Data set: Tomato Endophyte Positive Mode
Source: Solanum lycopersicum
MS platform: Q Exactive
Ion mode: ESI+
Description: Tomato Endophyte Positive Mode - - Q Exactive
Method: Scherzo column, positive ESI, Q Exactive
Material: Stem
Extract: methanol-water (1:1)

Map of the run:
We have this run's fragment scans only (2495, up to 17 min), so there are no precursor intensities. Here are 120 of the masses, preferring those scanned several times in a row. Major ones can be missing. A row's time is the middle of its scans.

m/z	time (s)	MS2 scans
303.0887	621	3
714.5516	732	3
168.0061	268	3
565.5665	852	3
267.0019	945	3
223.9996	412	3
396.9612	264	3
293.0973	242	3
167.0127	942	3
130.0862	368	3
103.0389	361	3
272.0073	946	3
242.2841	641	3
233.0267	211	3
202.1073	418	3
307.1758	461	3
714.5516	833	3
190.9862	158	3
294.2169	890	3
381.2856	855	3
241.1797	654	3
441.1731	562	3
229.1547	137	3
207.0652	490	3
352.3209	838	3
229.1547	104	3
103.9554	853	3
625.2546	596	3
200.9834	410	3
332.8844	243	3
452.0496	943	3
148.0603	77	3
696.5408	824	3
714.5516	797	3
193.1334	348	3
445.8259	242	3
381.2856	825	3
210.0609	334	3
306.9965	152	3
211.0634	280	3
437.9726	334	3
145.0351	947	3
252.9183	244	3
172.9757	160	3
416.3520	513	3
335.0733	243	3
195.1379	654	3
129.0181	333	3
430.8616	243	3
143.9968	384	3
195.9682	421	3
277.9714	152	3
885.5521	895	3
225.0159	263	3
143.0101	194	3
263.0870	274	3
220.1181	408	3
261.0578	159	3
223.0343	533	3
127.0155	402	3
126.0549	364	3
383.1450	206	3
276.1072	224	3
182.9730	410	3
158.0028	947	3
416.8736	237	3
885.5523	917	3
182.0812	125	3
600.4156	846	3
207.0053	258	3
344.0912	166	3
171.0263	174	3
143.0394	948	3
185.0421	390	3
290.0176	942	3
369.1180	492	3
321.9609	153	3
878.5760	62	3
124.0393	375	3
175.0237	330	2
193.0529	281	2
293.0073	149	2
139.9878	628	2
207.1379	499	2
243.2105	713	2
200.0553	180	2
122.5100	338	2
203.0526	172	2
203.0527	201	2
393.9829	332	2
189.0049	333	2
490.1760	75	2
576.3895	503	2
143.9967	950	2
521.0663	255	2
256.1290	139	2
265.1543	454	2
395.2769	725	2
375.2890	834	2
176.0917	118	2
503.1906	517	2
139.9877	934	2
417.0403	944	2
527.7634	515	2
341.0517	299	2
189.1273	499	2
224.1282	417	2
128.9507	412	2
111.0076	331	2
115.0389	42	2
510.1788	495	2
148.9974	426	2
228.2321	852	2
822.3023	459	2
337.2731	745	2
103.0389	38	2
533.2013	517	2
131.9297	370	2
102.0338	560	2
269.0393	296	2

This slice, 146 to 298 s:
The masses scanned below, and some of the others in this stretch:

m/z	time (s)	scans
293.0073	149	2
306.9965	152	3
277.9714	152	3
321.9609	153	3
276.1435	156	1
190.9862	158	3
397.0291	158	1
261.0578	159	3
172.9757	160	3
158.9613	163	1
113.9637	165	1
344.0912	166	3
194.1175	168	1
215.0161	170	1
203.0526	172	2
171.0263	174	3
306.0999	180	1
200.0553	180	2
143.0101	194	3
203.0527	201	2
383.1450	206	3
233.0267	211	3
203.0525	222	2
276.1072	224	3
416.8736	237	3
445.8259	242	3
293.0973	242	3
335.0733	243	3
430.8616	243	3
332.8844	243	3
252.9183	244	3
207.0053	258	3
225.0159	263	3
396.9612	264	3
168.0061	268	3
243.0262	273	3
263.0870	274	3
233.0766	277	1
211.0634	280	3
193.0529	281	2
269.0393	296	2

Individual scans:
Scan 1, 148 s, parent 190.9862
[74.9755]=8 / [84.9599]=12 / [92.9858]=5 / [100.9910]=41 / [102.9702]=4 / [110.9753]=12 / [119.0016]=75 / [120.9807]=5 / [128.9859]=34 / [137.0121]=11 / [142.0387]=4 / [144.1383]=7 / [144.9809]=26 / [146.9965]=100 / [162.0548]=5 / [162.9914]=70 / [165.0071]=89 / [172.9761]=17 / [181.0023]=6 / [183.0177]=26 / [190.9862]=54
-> Likely calcium adduct ion: CaC4H7O6+. (p = 0.96)

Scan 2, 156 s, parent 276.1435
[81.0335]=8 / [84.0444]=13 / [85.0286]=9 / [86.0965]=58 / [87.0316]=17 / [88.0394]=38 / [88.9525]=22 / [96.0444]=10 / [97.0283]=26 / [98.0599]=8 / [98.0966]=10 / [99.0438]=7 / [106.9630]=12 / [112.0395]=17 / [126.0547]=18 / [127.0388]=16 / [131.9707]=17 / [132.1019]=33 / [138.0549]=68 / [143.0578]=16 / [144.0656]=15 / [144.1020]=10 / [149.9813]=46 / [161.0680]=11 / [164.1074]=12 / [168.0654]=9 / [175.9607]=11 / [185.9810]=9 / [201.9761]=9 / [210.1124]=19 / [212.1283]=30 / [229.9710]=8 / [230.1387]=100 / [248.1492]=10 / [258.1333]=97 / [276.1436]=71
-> Best ion formula, uncertain: C12H22NO6+. (p = 0.74).
Chance of each structure for C12H23NO7 [M+H-H2O]+:
- CC(C)CC(NCC(=O)C(O)C(O)C(O)CO)C(=O)O, p=0.14
- not listed, p=0.86
Fragment ions:
- 276.1436 = precursor
- 258.1333 = C12H20NO5+
- 248.1492 = C11H22NO5+
- 230.1387 = C11H20NO4+
- 212.1283 = C11H18NO3+
- 210.1124 = C11H16NO3+
- 164.1074 = C10H14NO+
- 144.1020 = C7H14NO2+
- 144.0656 = C6H10NO3+
- 138.0549 = C7H8NO2+
- 132.1019 = C6H14NO2+
- 127.0388 = C6H7O3+
- 126.0547 = C6H8NO2+
- 112.0395 = C5H6NO2+
- 99.0438 = C5H7O2+
- 98.0966 = C6H12N+
- 98.0599 = C5H8NO+
- 97.0283 = C5H5O2+
- 96.0444 = C5H6NO+
- 88.0394 = C3H6NO2+
- 86.0965 = C5H12N+
- 85.0286 = C4H5O2+
- 84.0444 = C4H6NO+
- 81.0335 = C5H5O+

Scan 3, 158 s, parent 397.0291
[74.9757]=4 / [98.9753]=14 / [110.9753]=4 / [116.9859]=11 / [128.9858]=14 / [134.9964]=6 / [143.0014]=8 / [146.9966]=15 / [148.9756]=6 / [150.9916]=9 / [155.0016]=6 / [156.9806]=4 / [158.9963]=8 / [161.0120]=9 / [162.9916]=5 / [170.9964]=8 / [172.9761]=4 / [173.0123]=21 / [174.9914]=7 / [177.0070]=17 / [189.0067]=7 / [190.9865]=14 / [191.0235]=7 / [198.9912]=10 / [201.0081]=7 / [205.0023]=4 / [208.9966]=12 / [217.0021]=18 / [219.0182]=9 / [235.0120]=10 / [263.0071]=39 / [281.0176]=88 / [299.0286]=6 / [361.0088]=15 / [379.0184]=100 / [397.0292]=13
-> Precursor loses H2O to 379.0184, 2 H2O to 361.0088. Formula candidates: C9H19O13P2+ 0.46; C10H13N4O11S+ 0.41; C14H15NaO10P+ 0.12. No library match.

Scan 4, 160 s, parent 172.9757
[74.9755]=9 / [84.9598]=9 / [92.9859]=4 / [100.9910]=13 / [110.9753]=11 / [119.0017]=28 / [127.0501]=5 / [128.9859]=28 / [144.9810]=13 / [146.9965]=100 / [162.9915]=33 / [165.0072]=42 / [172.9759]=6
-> Likely calcium adduct ion: CaC4H5O5+. (p = 0.86)

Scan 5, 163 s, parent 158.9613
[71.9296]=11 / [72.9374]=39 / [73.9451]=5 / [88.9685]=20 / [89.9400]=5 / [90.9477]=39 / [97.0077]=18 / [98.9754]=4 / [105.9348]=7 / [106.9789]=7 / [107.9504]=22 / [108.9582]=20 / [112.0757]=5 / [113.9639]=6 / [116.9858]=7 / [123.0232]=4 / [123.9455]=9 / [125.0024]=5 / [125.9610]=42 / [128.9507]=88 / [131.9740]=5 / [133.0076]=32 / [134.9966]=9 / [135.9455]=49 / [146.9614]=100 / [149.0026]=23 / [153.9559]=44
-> Likely salt cluster ion. (p = 0.80)

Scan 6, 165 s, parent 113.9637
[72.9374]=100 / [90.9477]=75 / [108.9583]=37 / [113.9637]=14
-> Likely iron adduct ion: FeC2H4NO+. (p = 0.97)

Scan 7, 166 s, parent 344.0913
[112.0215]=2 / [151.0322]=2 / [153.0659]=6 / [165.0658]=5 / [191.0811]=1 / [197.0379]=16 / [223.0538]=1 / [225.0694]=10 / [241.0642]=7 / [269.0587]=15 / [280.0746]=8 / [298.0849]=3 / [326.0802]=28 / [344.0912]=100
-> Ion C13H18N3O6S+, likely [M+H]+ of C13H17N3O6S; structure open. (p = 0.72).
Fragment ions:
- 344.0912 = precursor
- 326.0802 = C13H16N3O5S+
- 298.0849 = C12H16N3O4S+
- 280.0746 = C12H14N3O3S+
- 269.0587 = C11H13N2O4S+
- 241.0642 = C10H13N2O3S+
- 225.0694 = C10H13N2O2S+
- 223.0538 = C10H11N2O2S+
- 197.0379 = C8H9N2O2S+
- 191.0811 = C10H11N2O2+
- 165.0658 = C8H9N2O2+
- 153.0659 = C7H9N2O2+
- 151.0322 = C7H7N2S+
- 112.0215 = C5H6NS+

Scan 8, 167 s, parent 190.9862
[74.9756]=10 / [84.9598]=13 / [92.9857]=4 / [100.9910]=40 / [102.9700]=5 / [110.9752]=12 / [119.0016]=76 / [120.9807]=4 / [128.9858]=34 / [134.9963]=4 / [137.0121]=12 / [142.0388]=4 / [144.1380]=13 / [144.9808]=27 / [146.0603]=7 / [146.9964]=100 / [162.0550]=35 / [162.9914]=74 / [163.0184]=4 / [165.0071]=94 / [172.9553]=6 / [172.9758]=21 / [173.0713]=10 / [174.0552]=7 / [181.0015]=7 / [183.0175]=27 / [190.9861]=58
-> Likely calcium adduct ion: CaC4H7O6+. (p = 0.96)

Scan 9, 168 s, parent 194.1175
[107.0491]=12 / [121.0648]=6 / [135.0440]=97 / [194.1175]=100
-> Tentatively (4-carboxyphenyl)methyl-trimethylazanium, C[N+](C)(C)Cc1ccc(C(=O)O)cc1 or a related isomer (C11H16NO2, [M]+). (p = 0.52).
Chance of each structure for C11H16NO2 [M]+:
- (4-carboxyphenyl)methyl-trimethylazanium, C[N+](C)(C)Cc1ccc(C(=O)O)cc1, p=0.34
- (3-carboxyphenyl)methyl-trimethylazanium, C[N+](C)(C)Cc1cccc(C(=O)O)c1, p=0.06
- not listed, p=0.60
Fragment ions:
- 194.1175 = precursor
- 135.0440 = C8H7O2+
- 121.0648 = C8H9O+
- 107.0491 = C7H7O+

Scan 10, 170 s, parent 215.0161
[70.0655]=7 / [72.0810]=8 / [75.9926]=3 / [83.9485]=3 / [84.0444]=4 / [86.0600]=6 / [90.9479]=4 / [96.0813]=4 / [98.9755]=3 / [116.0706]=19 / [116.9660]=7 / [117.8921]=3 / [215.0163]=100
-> Likely inorganic or metal-containing ion. A better scan would help confirm this. (p = 0.78)

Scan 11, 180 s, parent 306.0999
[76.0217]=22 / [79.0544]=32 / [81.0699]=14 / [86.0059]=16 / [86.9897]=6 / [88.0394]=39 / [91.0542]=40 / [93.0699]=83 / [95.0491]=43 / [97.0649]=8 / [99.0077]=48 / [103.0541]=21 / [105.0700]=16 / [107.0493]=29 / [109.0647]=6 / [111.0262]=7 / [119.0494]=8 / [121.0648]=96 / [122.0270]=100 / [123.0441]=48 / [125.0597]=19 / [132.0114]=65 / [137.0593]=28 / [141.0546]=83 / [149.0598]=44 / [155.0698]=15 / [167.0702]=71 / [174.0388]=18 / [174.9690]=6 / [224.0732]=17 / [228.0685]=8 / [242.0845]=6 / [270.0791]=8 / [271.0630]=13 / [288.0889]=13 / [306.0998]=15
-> Ion C12H20NO6S+, likely [M+H]+ of C12H19NO6S; structure open. (p = 0.97). Likely class: Carboxylic acids and derivatives.
Fragment ions:
- 306.0998 = precursor
- 288.0889 = C12H18NO5S+
- 271.0630 = C12H15O5S+
- 270.0791 = C12H16NO4S+
- 242.0845 = C11H16NO3S+
- 228.0685 = C10H14NO3S+
- 224.0732 = C11H14NO2S+
- 174.9690 = C5H3O5S+
- 174.0388 = C6H8NO5+
- 167.0702 = C9H11O3+
- 155.0698 = C8H11O3+
- 149.0598 = C9H9O2+
- 141.0546 = C7H9O3+
- 137.0593 = C8H9O2+
- 132.0114 = C4H6NO2S+
- 125.0597 = C7H9O2+
- 123.0441 = C7H7O2+
- 122.0270 = C3H8NO2S+
- 121.0648 = C8H9O+
- 119.0494 = C8H7O+
- 111.0262 = C6H7S+
- 109.0647 = C7H9O+
- 107.0493 = C7H7O+
- 105.0700 = C8H9+
- 103.0541 = C8H7+
- 99.0077 = C4H3O3+
- 97.0649 = C6H9O+
- 95.0491 = C6H7O+
- 93.0699 = C7H9+
- 91.0542 = C7H7+
- 88.0394 = C3H6NO2+
- 86.9897 = C3H3OS+
- 86.0059 = C3H4NS+
- 81.0699 = C6H9+
- 79.0544 = C6H7+
- 76.0217 = C2H6NS+

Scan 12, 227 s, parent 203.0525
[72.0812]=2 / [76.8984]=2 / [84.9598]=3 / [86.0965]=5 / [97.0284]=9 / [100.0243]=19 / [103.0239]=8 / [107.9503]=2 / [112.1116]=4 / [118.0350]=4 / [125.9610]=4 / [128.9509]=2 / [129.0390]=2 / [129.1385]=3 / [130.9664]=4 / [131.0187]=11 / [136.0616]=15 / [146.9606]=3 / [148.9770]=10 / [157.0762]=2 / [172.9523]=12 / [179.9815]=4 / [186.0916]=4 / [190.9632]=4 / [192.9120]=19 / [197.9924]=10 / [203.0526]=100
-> Small ions: 157.0762 C10H9N2+, 136.0616 C5H6N5+. Often a marker: 136.0616 (protonated adenine); isomers are possible. No formula scored well. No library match.

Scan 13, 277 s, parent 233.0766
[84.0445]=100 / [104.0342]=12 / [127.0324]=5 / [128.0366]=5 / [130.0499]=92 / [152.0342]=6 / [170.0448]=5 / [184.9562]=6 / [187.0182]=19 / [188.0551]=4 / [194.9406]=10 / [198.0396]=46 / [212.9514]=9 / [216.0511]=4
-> Ion C8H13N2O6+, likely [M+H]+ of C8H12N2O6; structure open. (p = 0.99). Likely class: Carboxylic acids and derivatives.
Chance of each structure for C8H12N2O6 [M+H]+:
- 5-amino-2-[(2-carboxyacetyl)amino]-5-oxopentanoic acid, NC(=O)CCC(NC(=O)CC(=O)O)C(=O)O (in silico), p=0.19
- not listed, p=0.81
Fragment ions:
- 216.0511 = C8H10NO6+
- 198.0396 = C8H8NO5+
- 188.0551 = C7H10NO5+
- 170.0448 = C7H8NO4+
- 152.0342 = C7H6NO3+
- 130.0499 = C5H8NO3+
- 104.0342 = C3H6NO3+
- 84.0445 = C4H6NO+

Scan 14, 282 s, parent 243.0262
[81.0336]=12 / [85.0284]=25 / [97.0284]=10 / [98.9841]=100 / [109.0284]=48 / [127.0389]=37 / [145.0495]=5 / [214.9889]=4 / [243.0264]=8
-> Ion formula C6H12O8P+; adduct and structure open. (p = 1.00). Likely class: Organooxygen compounds.
Fragment ions:
- 243.0264 = precursor
- 145.0495 = C6H9O4+
- 127.0389 = C6H7O3+
- 109.0284 = C6H5O2+
- 98.9841 = H4O4P+
- 97.0284 = C5H5O2+
- 85.0284 = C4H5O2+
- 81.0336 = C5H5O+

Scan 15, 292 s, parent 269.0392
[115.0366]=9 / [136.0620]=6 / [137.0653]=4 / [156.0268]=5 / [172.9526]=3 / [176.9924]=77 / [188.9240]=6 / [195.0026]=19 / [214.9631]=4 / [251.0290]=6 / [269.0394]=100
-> Ion C6H15NaO8P+, likely [M+Na]+ of C6H15O8P; structure open. (p = 0.97).
Chance of each structure for C6H15O8P [M+Na]+:
- glycero-3-phospho-(1'-glycerol), O=P(O)(OCC(O)CO)OCC(O)CO, p=0.51
- bis(1,3-dihydroxypropan-2-yl) hydrogen phosphate, O=P(O)(OC(CO)CO)OC(CO)CO, p=0.07
- O=P(O)(OCC(O)CO)OC(CO)CO, p=0.04
- not listed, p=0.38
Fragment ions:
- 269.0394 = precursor
- 251.0290 = C6H13NaO7P+
- 195.0026 = C3H9NaO6P+
- 176.9924 = C3H7NaO5P+
- 115.0366 = C3H8NaO3+

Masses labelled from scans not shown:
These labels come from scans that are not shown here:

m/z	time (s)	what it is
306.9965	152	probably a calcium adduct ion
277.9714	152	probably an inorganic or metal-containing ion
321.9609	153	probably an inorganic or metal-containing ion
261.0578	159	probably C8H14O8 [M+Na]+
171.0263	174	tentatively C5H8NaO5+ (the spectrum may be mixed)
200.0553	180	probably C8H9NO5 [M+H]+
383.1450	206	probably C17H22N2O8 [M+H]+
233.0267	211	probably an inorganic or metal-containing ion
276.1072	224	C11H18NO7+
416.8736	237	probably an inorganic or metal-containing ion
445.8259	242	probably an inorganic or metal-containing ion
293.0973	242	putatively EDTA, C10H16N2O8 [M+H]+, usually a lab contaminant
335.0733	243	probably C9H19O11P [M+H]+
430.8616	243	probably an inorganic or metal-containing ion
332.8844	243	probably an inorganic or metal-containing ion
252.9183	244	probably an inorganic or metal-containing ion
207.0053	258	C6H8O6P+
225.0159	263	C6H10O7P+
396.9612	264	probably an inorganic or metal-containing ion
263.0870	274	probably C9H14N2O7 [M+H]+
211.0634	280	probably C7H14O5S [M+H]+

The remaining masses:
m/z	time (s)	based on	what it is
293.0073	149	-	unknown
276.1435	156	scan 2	tentatively C12H22NO6+
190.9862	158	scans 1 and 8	probably a calcium adduct ion
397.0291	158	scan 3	unknown
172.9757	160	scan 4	probably a calcium adduct ion
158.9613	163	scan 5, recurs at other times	probably a salt cluster ion (perhaps background, or a peak's tail)
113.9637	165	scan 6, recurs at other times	probably an iron adduct ion (perhaps background, or a peak's tail)
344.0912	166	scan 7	probably C13H17N3O6S [M+H]+
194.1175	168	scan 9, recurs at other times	tentatively (4-carboxyphenyl)methyl-trimethylazanium or an isomer, C11H16NO2 [M]+, usually a lab contaminant (perhaps background, or a peak's tail)
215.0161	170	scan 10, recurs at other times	probably an inorganic or metal-containing ion (perhaps background, or a peak's tail)
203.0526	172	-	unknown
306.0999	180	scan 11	probably C12H19NO6S [M+H]+
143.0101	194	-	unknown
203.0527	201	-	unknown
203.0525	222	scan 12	unknown
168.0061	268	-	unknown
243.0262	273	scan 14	C6H12O8P+
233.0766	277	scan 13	probably C8H12N2O6 [M+H]+
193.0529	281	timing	probably [M+H-H2O]+ of the molecule that gives 211.0634 (C7H14O5S)
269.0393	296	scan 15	probably C6H15O8P [M+Na]+

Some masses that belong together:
- At 280 s, 2 masses probably come from one molecule, C7H14O5S: 211.0634 [M+H]+ and 193.0529 [M+H-H2O]+.